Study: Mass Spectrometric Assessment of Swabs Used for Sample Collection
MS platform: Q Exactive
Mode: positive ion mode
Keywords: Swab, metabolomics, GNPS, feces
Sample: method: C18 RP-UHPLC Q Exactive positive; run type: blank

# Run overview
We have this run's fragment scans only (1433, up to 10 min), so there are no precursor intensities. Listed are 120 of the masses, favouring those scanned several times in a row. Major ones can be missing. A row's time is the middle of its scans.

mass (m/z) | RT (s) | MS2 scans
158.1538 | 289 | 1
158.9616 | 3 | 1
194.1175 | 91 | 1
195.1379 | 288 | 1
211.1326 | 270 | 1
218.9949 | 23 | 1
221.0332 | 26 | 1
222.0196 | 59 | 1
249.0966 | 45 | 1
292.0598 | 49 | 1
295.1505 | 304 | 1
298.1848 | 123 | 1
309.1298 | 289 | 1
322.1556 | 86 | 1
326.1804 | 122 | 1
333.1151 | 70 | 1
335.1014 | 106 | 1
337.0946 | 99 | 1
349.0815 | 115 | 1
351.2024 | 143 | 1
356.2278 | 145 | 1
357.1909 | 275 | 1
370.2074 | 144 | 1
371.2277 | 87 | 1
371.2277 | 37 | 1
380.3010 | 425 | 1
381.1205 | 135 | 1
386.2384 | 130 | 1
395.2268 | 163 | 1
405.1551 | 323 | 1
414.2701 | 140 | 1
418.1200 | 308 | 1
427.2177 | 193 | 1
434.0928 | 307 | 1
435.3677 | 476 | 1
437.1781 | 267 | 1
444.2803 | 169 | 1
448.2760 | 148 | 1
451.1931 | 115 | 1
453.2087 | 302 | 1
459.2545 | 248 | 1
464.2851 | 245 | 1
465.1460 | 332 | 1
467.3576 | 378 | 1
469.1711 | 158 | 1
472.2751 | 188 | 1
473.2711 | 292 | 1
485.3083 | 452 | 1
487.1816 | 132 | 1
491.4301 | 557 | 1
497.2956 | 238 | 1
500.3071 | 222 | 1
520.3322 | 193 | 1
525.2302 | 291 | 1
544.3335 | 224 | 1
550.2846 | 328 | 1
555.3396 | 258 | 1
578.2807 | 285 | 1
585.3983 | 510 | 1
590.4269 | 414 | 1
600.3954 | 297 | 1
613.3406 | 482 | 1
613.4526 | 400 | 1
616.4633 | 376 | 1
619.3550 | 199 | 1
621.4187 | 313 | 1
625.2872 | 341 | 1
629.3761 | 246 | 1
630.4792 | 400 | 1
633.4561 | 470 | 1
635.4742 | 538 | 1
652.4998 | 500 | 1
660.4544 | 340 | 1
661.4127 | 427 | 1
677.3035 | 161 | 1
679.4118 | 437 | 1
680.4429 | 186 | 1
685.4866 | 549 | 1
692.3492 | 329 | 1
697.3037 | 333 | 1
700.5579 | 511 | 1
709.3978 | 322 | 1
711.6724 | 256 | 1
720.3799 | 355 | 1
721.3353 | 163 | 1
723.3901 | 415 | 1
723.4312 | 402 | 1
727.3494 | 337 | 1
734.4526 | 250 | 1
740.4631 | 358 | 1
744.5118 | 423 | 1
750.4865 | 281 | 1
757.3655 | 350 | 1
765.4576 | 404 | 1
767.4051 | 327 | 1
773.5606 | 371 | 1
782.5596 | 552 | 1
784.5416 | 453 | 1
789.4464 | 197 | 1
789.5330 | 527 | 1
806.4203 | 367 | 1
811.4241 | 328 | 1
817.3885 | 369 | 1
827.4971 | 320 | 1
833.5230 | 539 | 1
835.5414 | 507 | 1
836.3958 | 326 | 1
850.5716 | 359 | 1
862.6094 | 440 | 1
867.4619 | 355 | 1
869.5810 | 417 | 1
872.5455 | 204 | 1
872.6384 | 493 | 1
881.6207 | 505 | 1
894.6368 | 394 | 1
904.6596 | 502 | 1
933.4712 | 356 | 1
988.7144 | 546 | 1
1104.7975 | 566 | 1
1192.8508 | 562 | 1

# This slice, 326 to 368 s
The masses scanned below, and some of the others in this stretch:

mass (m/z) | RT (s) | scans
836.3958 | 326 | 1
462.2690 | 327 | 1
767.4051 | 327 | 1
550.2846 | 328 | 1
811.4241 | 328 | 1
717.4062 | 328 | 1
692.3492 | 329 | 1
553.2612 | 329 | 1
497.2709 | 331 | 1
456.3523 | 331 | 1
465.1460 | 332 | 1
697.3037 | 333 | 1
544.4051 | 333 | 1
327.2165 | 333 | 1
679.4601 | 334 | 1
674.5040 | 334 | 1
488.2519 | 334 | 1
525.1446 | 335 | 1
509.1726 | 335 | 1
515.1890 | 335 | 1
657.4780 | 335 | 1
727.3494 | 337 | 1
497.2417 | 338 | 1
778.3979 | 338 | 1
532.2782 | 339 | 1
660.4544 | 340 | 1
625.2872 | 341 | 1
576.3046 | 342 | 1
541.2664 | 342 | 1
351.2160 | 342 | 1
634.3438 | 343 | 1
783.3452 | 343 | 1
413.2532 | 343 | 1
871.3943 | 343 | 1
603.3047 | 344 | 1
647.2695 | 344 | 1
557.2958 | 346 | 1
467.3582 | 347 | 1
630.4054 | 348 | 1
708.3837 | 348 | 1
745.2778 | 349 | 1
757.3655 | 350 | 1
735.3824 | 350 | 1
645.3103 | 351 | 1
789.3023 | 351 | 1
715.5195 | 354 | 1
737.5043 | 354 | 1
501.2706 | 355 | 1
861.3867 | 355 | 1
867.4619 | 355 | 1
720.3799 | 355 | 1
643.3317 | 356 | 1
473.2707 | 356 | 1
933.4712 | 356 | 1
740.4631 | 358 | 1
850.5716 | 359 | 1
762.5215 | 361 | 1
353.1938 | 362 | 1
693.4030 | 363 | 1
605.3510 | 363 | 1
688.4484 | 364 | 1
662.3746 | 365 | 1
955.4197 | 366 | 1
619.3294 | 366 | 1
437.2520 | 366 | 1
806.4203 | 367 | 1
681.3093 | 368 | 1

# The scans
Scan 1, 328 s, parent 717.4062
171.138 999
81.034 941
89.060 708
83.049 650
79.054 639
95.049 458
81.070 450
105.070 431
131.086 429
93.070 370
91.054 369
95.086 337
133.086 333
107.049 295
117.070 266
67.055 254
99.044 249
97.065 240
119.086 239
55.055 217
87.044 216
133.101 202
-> Tentative formulas, best first: C36H61O14+, score 0.54. The first would be C36H60O14 as [M+H]+. Assuming C36H61O14+: fragments: 171.138 C10H19O2+, 131.086 C10H11+, 119.086 C9H11+, 117.070 C9H9+, 107.049 C7H7O+, 105.070 C8H9+, 99.044 C5H7O2+, 97.065 C6H9O+, 95.086 C7H11+, 95.049 C6H7O+, 93.070 C7H9+, 91.054 C7H7+, 89.060 C4H9O2+, 87.044 C4H7O2+, 83.049 C5H7O+, 81.070 C6H9+, 81.034 C5H5O+, 79.054 C6H7+, 67.055 C5H7+, 55.055 C4H7+. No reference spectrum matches.

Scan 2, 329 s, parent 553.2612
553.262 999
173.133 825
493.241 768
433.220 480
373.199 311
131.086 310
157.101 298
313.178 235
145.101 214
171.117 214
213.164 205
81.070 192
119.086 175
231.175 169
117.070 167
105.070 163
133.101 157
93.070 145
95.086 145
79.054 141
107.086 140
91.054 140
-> Ion C26H42NaO11+, likely [M+Na]+ of C26H42O11; structure open.
Fragment ions:
553.262 C26H42NaO11+ precursor
493.241 C24H38NaO9+ (loss of C2H4O2)
433.220 C22H34NaO7+ (loss of C4H8O4)
373.199 C20H30NaO5+ (loss of C6H12O6)
313.178 C18H26NaO3+
231.175 C16H23O+
213.164 C16H21+
173.133 C13H17+
171.117 C13H15+
157.101 C12H13+
145.101 C11H13+
131.086 C10H11+
119.086 C9H11+
117.070 C9H9+
107.086 C8H11+
105.070 C8H9+
95.086 C7H11+
93.070 C7H9+
91.054 C7H7+
81.070 C6H9+
79.054 C6H7+

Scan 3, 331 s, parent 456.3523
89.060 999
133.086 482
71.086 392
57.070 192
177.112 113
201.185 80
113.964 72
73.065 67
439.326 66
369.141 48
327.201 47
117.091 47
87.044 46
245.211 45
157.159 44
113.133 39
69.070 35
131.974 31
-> Ion C22H50NO8+, likely [M+NH4]+ of C22H46O8; structure open. Likely class: Organooxygen compounds.
Candidates for C22H46O8 [M+NH4]+, with the chance of each:
CCCCCCCCOCCOCCOCCOCCOCCOCCOCCO: 0.37
CCCCC(CC)COCCOCCOCCOCCOCCOCCOCCO: 0.04
something else: 0.59
Fragment ions:
439.326 C22H47O8+ (loss of NH3)
327.201 C14H31O8+ (loss of C8H19N)
245.211 C14H29O3+
201.185 C12H25O2+
157.159 C10H21O+
117.091 C6H13O2+
89.060 C4H9O2+
87.044 C4H7O2+
73.065 C4H9O+
71.086 C5H11+
57.070 C4H9+

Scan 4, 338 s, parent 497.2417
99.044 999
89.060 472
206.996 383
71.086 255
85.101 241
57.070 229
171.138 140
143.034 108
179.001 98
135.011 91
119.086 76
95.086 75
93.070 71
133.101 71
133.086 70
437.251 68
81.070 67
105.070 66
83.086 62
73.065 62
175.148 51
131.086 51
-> Composition C22H41O10S+; not identified further. This ion alone may not settle the call.
Fragment ions:
206.996 C6H7O6S+
179.001 C5H7O5S+
175.148 C13H19+
171.138 C10H19O2+
143.034 C6H7O4+
135.011 C4H7O3S+
131.086 C10H11+
119.086 C9H11+
105.070 C8H9+
99.044 C5H7O2+
95.086 C7H11+
93.070 C7H9+
89.060 C4H9O2+
85.101 C6H13+
83.086 C6H11+
81.070 C6H9+
73.065 C4H9O+
71.086 C5H11+
57.070 C4H9+

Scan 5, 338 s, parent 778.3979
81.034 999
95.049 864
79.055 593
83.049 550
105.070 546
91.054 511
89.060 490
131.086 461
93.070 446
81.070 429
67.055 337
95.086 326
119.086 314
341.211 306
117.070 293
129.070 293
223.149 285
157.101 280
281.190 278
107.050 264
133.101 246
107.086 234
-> Low-mass fragments fit 157.101 C12H13+, 131.086 C10H11+, 129.070 C10H9+, 119.086 C9H11+, 117.070 C9H9+, 107.086 C8H11+, 107.050 C7H7O+, 105.070 C8H9+, 95.086 C7H11+, 95.049 C6H7O+, 93.070 C7H9+, 91.054 C7H7+, 89.060 C4H9O2+, 83.049 C5H7O+, 81.070 C6H9+, 81.034 C5H5O+, 79.055 C6H7+, 67.055 C5H7+. Often a marker: 91.054 (benzyl or tropylium), 89.060 (polyethylene glycol unit); isomers are possible. Formula: undetermined. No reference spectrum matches.

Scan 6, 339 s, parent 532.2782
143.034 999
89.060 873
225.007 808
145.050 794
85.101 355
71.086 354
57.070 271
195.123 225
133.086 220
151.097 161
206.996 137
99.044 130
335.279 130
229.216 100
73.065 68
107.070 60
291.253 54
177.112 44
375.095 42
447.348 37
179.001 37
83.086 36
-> Ion C22H46NO11S+, likely [M+NH4]+ of C22H42O11S; structure open. Likely class: Fatty Acyls.
Fragment ions:
375.095 C12H23O11S+ (loss of C10H23N)
335.279 C18H39O5+ (loss of C4H7NO6S)
291.253 C16H35O4+
229.216 C14H29O2+
225.007 C6H9O7S+
206.996 C6H7O6S+
195.123 C8H19O5+
151.097 C6H15O4+
145.050 C6H9O4+
143.034 C6H7O4+
107.070 C4H11O3+
99.044 C5H7O2+
89.060 C4H9O2+
85.101 C6H13+
73.065 C4H9O+
71.086 C5H11+
57.070 C4H9+

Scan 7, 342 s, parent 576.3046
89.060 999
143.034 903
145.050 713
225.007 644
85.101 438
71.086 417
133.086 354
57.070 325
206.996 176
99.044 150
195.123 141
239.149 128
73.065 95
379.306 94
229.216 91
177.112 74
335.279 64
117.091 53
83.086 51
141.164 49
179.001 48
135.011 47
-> Ion C24H50NO12S+, likely [M+NH4]+ of C24H46O12S; structure open.
Fragment ions:
379.306 C20H43O6+ (loss of C4H7NO6S)
335.279 C18H39O5+
239.149 C10H23O6+
229.216 C14H29O2+
225.007 C6H9O7S+
206.996 C6H7O6S+
195.123 C8H19O5+
179.001 C5H7O5S+
145.050 C6H9O4+
143.034 C6H7O4+
141.164 C10H21+
135.011 C4H7O3S+
117.091 C6H13O2+
99.044 C5H7O2+
89.060 C4H9O2+
85.101 C6H13+
83.086 C6H11+
73.065 C4H9O+
71.086 C5H11+
57.070 C4H9+

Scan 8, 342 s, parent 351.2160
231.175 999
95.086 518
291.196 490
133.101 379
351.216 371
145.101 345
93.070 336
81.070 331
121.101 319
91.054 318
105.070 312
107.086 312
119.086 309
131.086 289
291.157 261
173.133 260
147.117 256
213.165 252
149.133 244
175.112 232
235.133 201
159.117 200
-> Ion C20H31O5+, likely [M+H]+ of C20H30O5; structure open.
Fragment ions:
351.216 C20H31O5+ precursor
291.196 C18H27O3+ (loss of C2H4O2)
235.133 C14H19O3+ (loss of C6H12O2)
231.175 C16H23O+ (loss of C4H8O4)
213.165 C16H21+ (loss of C4H10O5)
175.112 C12H15O+ (loss of C8H16O4)
173.133 C13H17+ (loss of C7H14O5)
159.117 C12H15+ (loss of C8H16O5)
149.133 C11H17+
147.117 C11H15+
145.101 C11H13+
131.086 C10H11+
121.101 C9H13+
119.086 C9H11+
107.086 C8H11+
105.070 C8H9+
95.086 C7H11+
93.070 C7H9+
91.054 C7H7+
81.070 C6H9+

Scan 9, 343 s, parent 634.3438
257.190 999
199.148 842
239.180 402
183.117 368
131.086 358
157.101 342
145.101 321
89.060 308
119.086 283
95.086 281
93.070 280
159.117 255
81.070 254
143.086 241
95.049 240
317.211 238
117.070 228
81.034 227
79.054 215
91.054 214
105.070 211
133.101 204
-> Ion C30H52NO13+, likely [M+NH4]+ of C30H48O13; structure open.
Fragment ions:
317.211 C20H29O3+
257.190 C18H25O+
239.180 C18H23+
199.148 C15H19+
183.117 C14H15+
159.117 C12H15+
157.101 C12H13+
145.101 C11H13+
143.086 C11H11+
131.086 C10H11+
119.086 C9H11+
117.070 C9H9+
105.070 C8H9+
95.086 C7H11+
95.049 C6H7O+
93.070 C7H9+
91.054 C7H7+
89.060 C4H9O2+
81.070 C6H9+
81.034 C5H5O+
79.054 C6H7+

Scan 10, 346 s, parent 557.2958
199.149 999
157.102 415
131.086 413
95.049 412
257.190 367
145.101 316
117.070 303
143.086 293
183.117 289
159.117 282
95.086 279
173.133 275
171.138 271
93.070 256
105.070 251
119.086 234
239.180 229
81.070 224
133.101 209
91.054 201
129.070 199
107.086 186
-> Ion C28H45O11+, likely [M+H]+ of C28H44O11; structure open.
Fragment ions:
257.190 C18H25O+
239.180 C18H23+
199.149 C15H19+
183.117 C14H15+
173.133 C13H17+
171.138 C10H19O2+
159.117 C12H15+
157.102 C12H13+
145.101 C11H13+
143.086 C11H11+
131.086 C10H11+
129.070 C10H9+
119.086 C9H11+
117.070 C9H9+
107.086 C8H11+
105.070 C8H9+
95.086 C7H11+
95.049 C6H7O+
93.070 C7H9+
91.054 C7H7+
81.070 C6H9+

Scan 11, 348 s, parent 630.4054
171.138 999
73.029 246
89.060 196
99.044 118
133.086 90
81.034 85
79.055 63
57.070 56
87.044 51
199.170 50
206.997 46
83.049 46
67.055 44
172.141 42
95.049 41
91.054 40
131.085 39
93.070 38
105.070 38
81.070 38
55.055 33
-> Ion C29H60NO13+, likely [M+NH4]+ of C29H56O13; structure open. Likely class: Carboxylic acids and derivatives.
Candidates for C29H56O13 [M+NH4]+, with the chance of each:
CCCCCCCC(=O)OCCOCCOCCOCCOCCOCCOCCOCCOCCOCCC(=O)O: 0.42
CCCCCCCC(=O)OCCOCCOCCOCCOCCOCCOCCOCCOCCOCC(=O)OC: 0.14
CCCCC(CC)C(=O)OCCOCCOCCOCCOCCOCCOCCOCCOCCOCCC(=O)O: 0.08
something else: 0.36
Fragment ions:
199.170 C12H23O2+
171.138 C10H19O2+
99.044 C5H7O2+
95.049 C6H7O+
89.060 C4H9O2+
87.044 C4H7O2+
83.049 C5H7O+
81.034 C5H5O+
79.055 C6H7+
73.029 C3H5O2+
67.055 C5H7+
57.070 C4H9+

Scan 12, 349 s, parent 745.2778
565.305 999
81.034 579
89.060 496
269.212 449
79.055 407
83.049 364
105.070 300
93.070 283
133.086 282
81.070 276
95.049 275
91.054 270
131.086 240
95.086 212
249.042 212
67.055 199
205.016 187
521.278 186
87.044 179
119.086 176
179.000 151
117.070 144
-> Precursor ion composition C29H50N2O18P+; no structure assigned.
Fragment ions:
521.278 C27H42N2O6P+
269.212 C16H29O3+
249.042 C11H10N2O3P+
131.086 C10H11+
119.086 C9H11+
117.070 C9H9+
105.070 C8H9+
95.086 C7H11+
95.049 C6H7O+
93.070 C7H9+
91.054 C7H7+
89.060 C4H9O2+
87.044 C4H7O2+
83.049 C5H7O+
81.070 C6H9+
81.034 C5H5O+
79.055 C6H7+
67.055 C5H7+

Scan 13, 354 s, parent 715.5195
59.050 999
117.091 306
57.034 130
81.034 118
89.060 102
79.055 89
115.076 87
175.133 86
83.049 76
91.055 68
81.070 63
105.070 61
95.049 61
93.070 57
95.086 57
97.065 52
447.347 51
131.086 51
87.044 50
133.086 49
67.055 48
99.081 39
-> Tentatively PPG (12), CC(O)COC(C)COC(C)COC(C)COC(C)COC(C)COC(C)COC(C)COC(C)COC(C)COC(C)COC(C)CO (C36H74O13, [M+H]+). This scan alone may not settle the call.
Candidates for C36H74O13 [M+H]+, with the chance of each:
PPG (12), CC(O)COC(C)COC(C)COC(C)COC(C)COC(C)COC(C)COC(C)COC(C)COC(C)COC(C)COC(C)CO: 0.50
something else: 0.50
Fragment ions:
175.133 C9H19O3+
131.086 C10H11+
117.091 C6H13O2+
115.076 C6H11O2+
105.070 C8H9+
97.065 C6H9O+
95.086 C7H11+
95.049 C6H7O+
93.070 C7H9+
91.055 C7H7+
89.060 C4H9O2+
87.044 C4H7O2+
83.049 C5H7O+
81.070 C6H9+
81.034 C5H5O+
79.055 C6H7+
67.055 C5H7+
59.050 C3H7O+
57.034 C3H5O+

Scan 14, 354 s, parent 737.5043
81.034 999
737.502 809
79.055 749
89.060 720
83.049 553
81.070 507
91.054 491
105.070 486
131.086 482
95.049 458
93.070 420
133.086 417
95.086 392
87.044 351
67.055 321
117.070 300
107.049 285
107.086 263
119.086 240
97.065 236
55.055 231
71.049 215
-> Appears at about the same time as scan 13, and the two masses fit one molecule, C36H74O13, as [M+H]+ there and [M+Na]+ here. Tentatively PPG (12), CC(O)COC(C)COC(C)COC(C)COC(C)COC(C)COC(C)COC(C)COC(C)COC(C)COC(C)COC(C)CO or a related isomer (C36H74O13, [M+Na]+). This ion alone may not settle the call.
Fragment ions:
737.502 C36H74NaO13+ precursor
131.086 C10H11+
119.086 C9H11+
117.070 C9H9+
107.086 C8H11+
107.049 C7H7O+
105.070 C8H9+
97.065 C6H9O+
95.086 C7H11+
95.049 C6H7O+
93.070 C7H9+
91.054 C7H7+
89.060 C4H9O2+
87.044 C4H7O2+
83.049 C5H7O+
81.070 C6H9+
81.034 C5H5O+
79.055 C6H7+
71.049 C4H7O+
67.055 C5H7+
55.055 C4H7+

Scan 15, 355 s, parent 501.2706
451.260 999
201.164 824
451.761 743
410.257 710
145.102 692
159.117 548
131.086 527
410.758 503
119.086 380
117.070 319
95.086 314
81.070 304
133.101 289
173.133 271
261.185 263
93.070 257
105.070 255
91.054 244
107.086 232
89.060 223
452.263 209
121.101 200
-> Ion formula probably C25H41O10+. This scan alone may not settle the call.
Fragment ions:
261.185 C17H25O2+
201.164 C15H21+
173.133 C13H17+
159.117 C12H15+
145.102 C11H13+
131.086 C10H11+
121.101 C9H13+
119.086 C9H11+
117.070 C9H9+
107.086 C8H11+
105.070 C8H9+
95.086 C7H11+
93.070 C7H9+
91.054 C7H7+
89.060 C4H9O2+
81.070 C6H9+

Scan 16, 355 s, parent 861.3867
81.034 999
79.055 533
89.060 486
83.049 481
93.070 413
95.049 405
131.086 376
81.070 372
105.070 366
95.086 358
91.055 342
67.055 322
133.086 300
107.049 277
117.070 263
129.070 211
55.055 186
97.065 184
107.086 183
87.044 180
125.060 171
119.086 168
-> Low-mass fragments fit 131.086 C10H11+, 129.070 C10H9+, 125.060 C7H9O2+, 119.086 C9H11+, 117.070 C9H9+, 107.086 C8H11+, 105.070 C8H9+, 97.065 C6H9O+, 95.086 C7H11+, 95.049 C6H7O+, 93.070 C7H9+, 91.055 C7H7+, 89.060 C4H9O2+, 87.044 C4H7O2+, 83.049 C5H7O+, 81.070 C6H9+, 81.034 C5H5O+, 79.055 C6H7+, 67.055 C5H7+, 55.055 C4H7+. Often a marker: 91.055 (benzyl or tropylium), 89.060 (polyethylene glycol unit); isomers are possible. Formula: undetermined. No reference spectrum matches.

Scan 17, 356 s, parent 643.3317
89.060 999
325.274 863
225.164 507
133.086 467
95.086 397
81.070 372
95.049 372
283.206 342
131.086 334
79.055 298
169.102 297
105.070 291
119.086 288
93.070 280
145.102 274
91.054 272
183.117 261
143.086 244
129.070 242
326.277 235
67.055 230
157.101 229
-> Composition C32H51O13+; not identified further.
Fragment ions:
325.274 C20H37O3+
283.206 C20H27O+
225.164 C17H21+
183.117 C14H15+
169.102 C13H13+
157.101 C12H13+
145.102 C11H13+
143.086 C11H11+
131.086 C10H11+
129.070 C10H9+
119.086 C9H11+
105.070 C8H9+
95.086 C7H11+
95.049 C6H7O+
93.070 C7H9+
91.054 C7H7+
89.060 C4H9O2+
81.070 C6H9+
79.055 C6H7+
67.055 C5H7+

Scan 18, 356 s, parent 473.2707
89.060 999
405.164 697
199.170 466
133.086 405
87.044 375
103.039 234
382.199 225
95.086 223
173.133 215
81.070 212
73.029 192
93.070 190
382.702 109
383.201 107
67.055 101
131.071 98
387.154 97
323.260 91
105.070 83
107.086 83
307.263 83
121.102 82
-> Ion C22H42NaO9+, likely [M+Na]+ of C22H42O9; structure open. This scan alone may not settle the call.
Candidates for C22H42O9 [M+Na]+, with the chance of each:
CCCCCCCCCC(=O)OCCOCCOCCOCCOCCOCC(=O)O: 0.48
something else: 0.52
Fragment ions:
323.260 C20H35O3+
307.263 C20H35O2+
199.170 C12H23O2+
173.133 C13H17+
131.071 C6H11O3+
121.102 C9H13+
107.086 C8H11+
105.070 C8H9+
103.039 C4H7O3+
95.086 C7H11+
93.070 C7H9+
89.060 C4H9O2+
87.044 C4H7O2+
81.070 C6H9+
73.029 C3H5O2+
67.055 C5H7+

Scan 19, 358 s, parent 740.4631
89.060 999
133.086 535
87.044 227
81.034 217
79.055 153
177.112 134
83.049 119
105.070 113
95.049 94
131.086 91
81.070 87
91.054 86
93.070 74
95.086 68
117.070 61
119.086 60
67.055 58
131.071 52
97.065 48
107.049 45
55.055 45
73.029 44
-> [M+NH4]+ of C32H66O17; probably HO-PEG16-OH, OCCOCCOCCOCCOCCOCCOCCOCCOCCOCCOCCOCCOCCOCCOCCOCCO or a near isomer. Likely class: Organooxygen compounds.
Candidates for C32H66O17 [M+NH4]+, with the chance of each:
HO-PEG16-OH, OCCOCCOCCOCCOCCOCCOCCOCCOCCOCCOCCOCCOCCOCCOCCOCCO: 0.27
something else: 0.73
Fragment ions:
131.086 C10H11+
131.071 C6H11O3+
119.086 C9H11+
117.070 C9H9+
107.049 C7H7O+
105.070 C8H9+
97.065 C6H9O+
95.086 C7H11+
95.049 C6H7O+
93.070 C7H9+
91.054 C7H7+
89.060 C4H9O2+
87.044 C4H7O2+
83.049 C5H7O+
81.070 C6H9+
81.034 C5H5O+
79.055 C6H7+
73.029 C3H5O2+
67.055 C5H7+
55.055 C4H7+

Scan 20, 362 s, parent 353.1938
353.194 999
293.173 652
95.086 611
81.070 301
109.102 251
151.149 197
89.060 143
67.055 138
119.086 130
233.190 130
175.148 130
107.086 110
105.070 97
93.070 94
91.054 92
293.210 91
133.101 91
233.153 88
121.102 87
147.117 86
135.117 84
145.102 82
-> Ion C17H30NaO6+, likely [M+Na]+ of C17H30O6; structure open.
Fragment ions:
353.194 C17H30NaO6+ precursor
293.173 C15H26NaO4+ (loss of C2H4O2)
233.190 C16H25O+
175.148 C13H19+
151.149 C11H19+
147.117 C11H15+
145.102 C11H13+
135.117 C10H15+
121.102 C9H13+
119.086 C9H11+
109.102 C8H13+
107.086 C8H11+
105.070 C8H9+
95.086 C7H11+
93.070 C7H9+
91.054 C7H7+
89.060 C4H9O2+
81.070 C6H9+
67.055 C5H7+

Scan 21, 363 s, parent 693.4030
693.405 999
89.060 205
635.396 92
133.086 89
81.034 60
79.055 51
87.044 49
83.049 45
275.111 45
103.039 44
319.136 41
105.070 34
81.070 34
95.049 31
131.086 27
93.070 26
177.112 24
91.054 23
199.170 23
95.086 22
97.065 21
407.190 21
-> Tentatively CCCCCCCCCC(=O)OCCOCCOCCOCCOCCOCCOCCOCCOCCOCCOCC(=O)O (C32H62O14, [M+Na]+).
Candidates for C32H62O14 [M+Na]+, with the chance of each:
CCCCCCCCCC(=O)OCCOCCOCCOCCOCCOCCOCCOCCOCCOCCOCC(=O)O: 0.57
something else: 0.43
Fragment ions:
693.405 C32H62NaO14+ precursor
635.396 C30H60NaO12+ (loss of C2H2O2)
407.190 C16H32NaO10+
319.136 C12H24NaO8+
275.111 C10H20NaO7+
199.170 C12H23O2+
131.086 C10H11+
105.070 C8H9+
103.039 C4H7O3+
97.065 C6H9O+
95.086 C7H11+
95.049 C6H7O+
93.070 C7H9+
91.054 C7H7+
89.060 C4H9O2+
87.044 C4H7O2+
83.049 C5H7O+
81.070 C6H9+
81.034 C5H5O+
79.055 C6H7+

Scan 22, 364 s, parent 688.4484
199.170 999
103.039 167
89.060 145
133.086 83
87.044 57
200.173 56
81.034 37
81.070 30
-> Comes out with scan 21, and the two masses fit one molecule, C32H62O14, as [M+Na]+ there and [M+NH4]+ here. So this ion is probably C32H66NO14+.
Candidates for C32H62O14 [M+NH4]+, with the chance of each:
CCCCCCCCCC(=O)OCCOCCOCCOCCOCCOCCOCCOCCOCCOCCOCC(=O)O: 0.50
CCCCCCCCCC(=O)OCCOC(=O)COCCOCCOCCOCCOCCOCCOCCOCCOCCO (in silico): 0.05
something else: 0.45
Fragment ions:
199.170 C12H23O2+
103.039 C4H7O3+
89.060 C4H9O2+
87.044 C4H7O2+

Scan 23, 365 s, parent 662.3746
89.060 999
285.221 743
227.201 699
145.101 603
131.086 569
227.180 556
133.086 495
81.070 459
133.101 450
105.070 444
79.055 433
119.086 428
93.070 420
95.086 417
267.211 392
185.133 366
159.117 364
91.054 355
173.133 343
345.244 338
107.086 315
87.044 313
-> Ion C32H56NO13+, likely [M+NH4]+ of C32H52O13; structure open.
Fragment ions:
345.244 C22H33O3+
285.221 C20H29O+
267.211 C20H27+
227.201 C14H27O2+
227.180 C17H23+
185.133 C14H17+
173.133 C13H17+
159.117 C12H15+
145.101 C11H13+
131.086 C10H11+
119.086 C9H11+
107.086 C8H11+
105.070 C8H9+
95.086 C7H11+
93.070 C7H9+
91.054 C7H7+
89.060 C4H9O2+
87.044 C4H7O2+
81.070 C6H9+
79.055 C6H7+

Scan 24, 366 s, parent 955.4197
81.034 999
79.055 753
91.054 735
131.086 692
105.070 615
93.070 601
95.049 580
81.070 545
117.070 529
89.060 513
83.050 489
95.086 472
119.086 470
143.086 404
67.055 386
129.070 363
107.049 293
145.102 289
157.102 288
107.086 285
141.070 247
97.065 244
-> Low-mass fragments fit 157.102 C12H13+, 145.102 C11H13+, 143.086 C11H11+, 141.070 C11H9+, 131.086 C10H11+, 129.070 C10H9+, 119.086 C9H11+, 117.070 C9H9+, 107.086 C8H11+, 107.049 C7H7O+, 105.070 C8H9+, 97.065 C6H9O+, 95.086 C7H11+, 95.049 C6H7O+, 93.070 C7H9+, 91.054 C7H7+, 89.060 C4H9O2+, 83.050 C5H7O+, 81.070 C6H9+, 81.034 C5H5O+, 79.055 C6H7+, 67.055 C5H7+. Often a marker: 91.054 (benzyl or tropylium), 89.060 (polyethylene glycol unit); isomers are possible. Formula: undetermined. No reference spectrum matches.

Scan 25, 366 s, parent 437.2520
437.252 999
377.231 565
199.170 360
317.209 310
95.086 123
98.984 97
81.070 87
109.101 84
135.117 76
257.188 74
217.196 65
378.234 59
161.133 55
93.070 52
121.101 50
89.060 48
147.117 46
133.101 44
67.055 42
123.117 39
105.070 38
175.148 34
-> Ion C22H38NaO7+, likely [M+Na]+ of C22H38O7; structure open.
Fragment ions:
437.252 C22H38NaO7+ precursor
377.231 C20H34NaO5+ (loss of C2H4O2)
317.209 C18H30NaO3+ (loss of C4H8O4)
257.188 C16H26NaO+ (loss of C6H12O6)
217.196 C16H25+
199.170 C12H23O2+
175.148 C13H19+
161.133 C12H17+
147.117 C11H15+
135.117 C10H15+
123.117 C9H15+
121.101 C9H13+
109.101 C8H13+
105.070 C8H9+
95.086 C7H11+
93.070 C7H9+
89.060 C4H9O2+
81.070 C6H9+
67.055 C5H7+

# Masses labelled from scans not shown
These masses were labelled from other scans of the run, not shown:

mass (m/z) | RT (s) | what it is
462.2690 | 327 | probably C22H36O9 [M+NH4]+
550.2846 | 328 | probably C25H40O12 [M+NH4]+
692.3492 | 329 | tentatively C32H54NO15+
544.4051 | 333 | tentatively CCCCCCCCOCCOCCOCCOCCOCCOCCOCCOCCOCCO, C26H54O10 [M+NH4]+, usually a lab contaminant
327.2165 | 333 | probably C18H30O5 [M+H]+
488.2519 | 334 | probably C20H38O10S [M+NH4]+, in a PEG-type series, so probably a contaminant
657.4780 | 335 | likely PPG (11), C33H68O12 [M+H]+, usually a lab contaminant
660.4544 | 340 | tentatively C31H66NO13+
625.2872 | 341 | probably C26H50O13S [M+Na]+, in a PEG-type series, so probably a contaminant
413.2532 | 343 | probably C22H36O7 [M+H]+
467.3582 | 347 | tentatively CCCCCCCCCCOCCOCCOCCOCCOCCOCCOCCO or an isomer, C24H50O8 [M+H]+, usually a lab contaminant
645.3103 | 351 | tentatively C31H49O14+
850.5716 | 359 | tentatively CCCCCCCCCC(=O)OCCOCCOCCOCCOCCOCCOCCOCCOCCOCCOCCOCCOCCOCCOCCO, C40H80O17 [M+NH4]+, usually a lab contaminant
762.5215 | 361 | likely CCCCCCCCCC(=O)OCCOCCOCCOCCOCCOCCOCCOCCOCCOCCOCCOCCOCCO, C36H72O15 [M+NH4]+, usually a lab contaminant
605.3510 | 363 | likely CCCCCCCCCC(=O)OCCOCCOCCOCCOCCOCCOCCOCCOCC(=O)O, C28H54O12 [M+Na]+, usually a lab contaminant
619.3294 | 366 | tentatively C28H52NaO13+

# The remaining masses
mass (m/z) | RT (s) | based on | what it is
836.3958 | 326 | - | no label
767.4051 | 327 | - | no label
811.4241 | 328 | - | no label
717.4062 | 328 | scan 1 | no label
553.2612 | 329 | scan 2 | probably C26H42O11 [M+Na]+
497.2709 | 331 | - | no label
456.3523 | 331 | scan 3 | probably C22H46O8 [M+NH4]+
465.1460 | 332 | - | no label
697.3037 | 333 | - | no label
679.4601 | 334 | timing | probably [M+Na]+ of the molecule that gives 657.4780 (likely PPG (11)), usually a lab contaminant
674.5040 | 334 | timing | probably [M+NH4]+ of the molecule that gives 657.4780 (likely PPG (11)), usually a lab contaminant
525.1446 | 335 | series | likely an ethoxylated polymer, one of a series with steps of C2H4O
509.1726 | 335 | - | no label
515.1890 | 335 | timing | probably [M+2Na-H]+ of the molecule that gives 488.2519 (C20H38O10S), in a PEG-type series, so probably a contaminant
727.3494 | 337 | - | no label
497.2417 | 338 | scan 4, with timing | probably [M+H-H2O]+ of the molecule that gives 532.2782 (C22H42O11S), in a PEG-type series, so probably a contaminant
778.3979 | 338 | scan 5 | no label
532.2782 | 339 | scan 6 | probably C22H42O11S [M+NH4]+, in a PEG-type series, so probably a contaminant
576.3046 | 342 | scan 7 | probably C24H46O12S [M+NH4]+, in a PEG-type series, so probably a contaminant
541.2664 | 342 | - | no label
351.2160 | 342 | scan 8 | probably C20H30O5 [M+H]+
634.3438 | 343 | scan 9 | probably C30H48O13 [M+NH4]+
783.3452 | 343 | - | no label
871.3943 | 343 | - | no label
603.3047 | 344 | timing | probably [M+H]+ of the molecule that gives 625.2872 (C26H50O13S), in a PEG-type series, so probably a contaminant
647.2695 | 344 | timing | probably [M+2Na-H]+ of the molecule that gives 625.2872 (C26H50O13S), in a PEG-type series, so probably a contaminant
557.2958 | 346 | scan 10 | probably C28H44O11 [M+H]+
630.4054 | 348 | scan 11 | probably C29H56O13 [M+NH4]+
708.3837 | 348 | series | likely an ethoxylated polymer, one of a series with steps of C2H4O
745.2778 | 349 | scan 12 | C29H50N2O18P+
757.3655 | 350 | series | likely an ethoxylated polymer, one of a series with steps of C2H4O
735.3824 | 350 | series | likely an ethoxylated polymer, one of a series with steps of C2H4O
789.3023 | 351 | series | likely an ethoxylated polymer, one of a series with steps of C2H4O
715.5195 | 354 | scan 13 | tentatively PPG (12), C36H74O13 [M+H]+, usually a lab contaminant
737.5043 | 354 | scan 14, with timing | probably [M+Na]+ of the molecule that gives 715.5195 (tentatively PPG (12)), usually a lab contaminant
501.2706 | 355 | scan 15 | tentatively C25H41O10+
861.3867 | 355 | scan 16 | no label
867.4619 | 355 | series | likely an ethoxylated polymer, one of a series with steps of C2H4O
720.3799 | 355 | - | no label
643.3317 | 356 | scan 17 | C32H51O13+
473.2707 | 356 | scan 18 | probably C22H42O9 [M+Na]+, in a PEG-type series, so probably a contaminant
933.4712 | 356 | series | likely an ethoxylated polymer, one of a series with steps of C2H4O
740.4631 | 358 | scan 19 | likely HO-PEG16-OH or an isomer, C32H66O17 [M+NH4]+, usually a lab contaminant
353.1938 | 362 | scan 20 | probably C17H30O6 [M+Na]+
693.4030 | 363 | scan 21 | tentatively CCCCCCCCCC(=O)OCCOCCOCCOCCOCCOCCOCCOCCOCCOCCOCC(=O)O, C32H62O14 [M+Na]+, usually a lab contaminant
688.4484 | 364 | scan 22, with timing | probably [M+NH4]+ of the molecule that gives 693.4030 (C32H62O14), usually a lab contaminant
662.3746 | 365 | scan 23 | probably C32H52O13 [M+NH4]+
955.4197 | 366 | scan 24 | no label
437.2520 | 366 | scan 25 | probably C22H38O7 [M+Na]+
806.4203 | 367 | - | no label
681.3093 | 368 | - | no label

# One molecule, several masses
- At 334 s, 2 masses probably come from one molecule, C20H38O10S, in a PEG-type series, so probably a contaminant: 488.2519 [M+NH4]+ and 515.1890 [M+2Na-H]+.
- At 335 s, 3 masses probably come from one molecule, likely PPG (11) (C33H68O12), usually a lab contaminant: 657.4780 [M+H]+, 679.4601 [M+Na]+ and 674.5040 [M+NH4]+.
- At 339 s, 2 masses probably come from one molecule, C22H42O11S, in a PEG-type series, so probably a contaminant: 532.2782 [M+NH4]+ and 497.2417 [M+H-H2O]+.
- At 341 s, 3 masses probably come from one molecule, C26H50O13S, in a PEG-type series, so probably a contaminant: 625.2872 [M+Na]+, 603.3047 [M+H]+ and 647.2695 [M+2Na-H]+.
- At 354 s, 2 masses probably come from one molecule, tentatively PPG (12) (C36H74O13), usually a lab contaminant: 715.5195 [M+H]+ and 737.5043 [M+Na]+.
- At 363 s, 2 masses probably come from one molecule, tentatively CCCCCCCCCC(=O)OCCOCCOCCOCCOCCOCCOCCOCCOCCOCCOCC(=O)O (C32H62O14), usually a lab contaminant: 693.4030 [M+Na]+ and 688.4484 [M+NH4]+.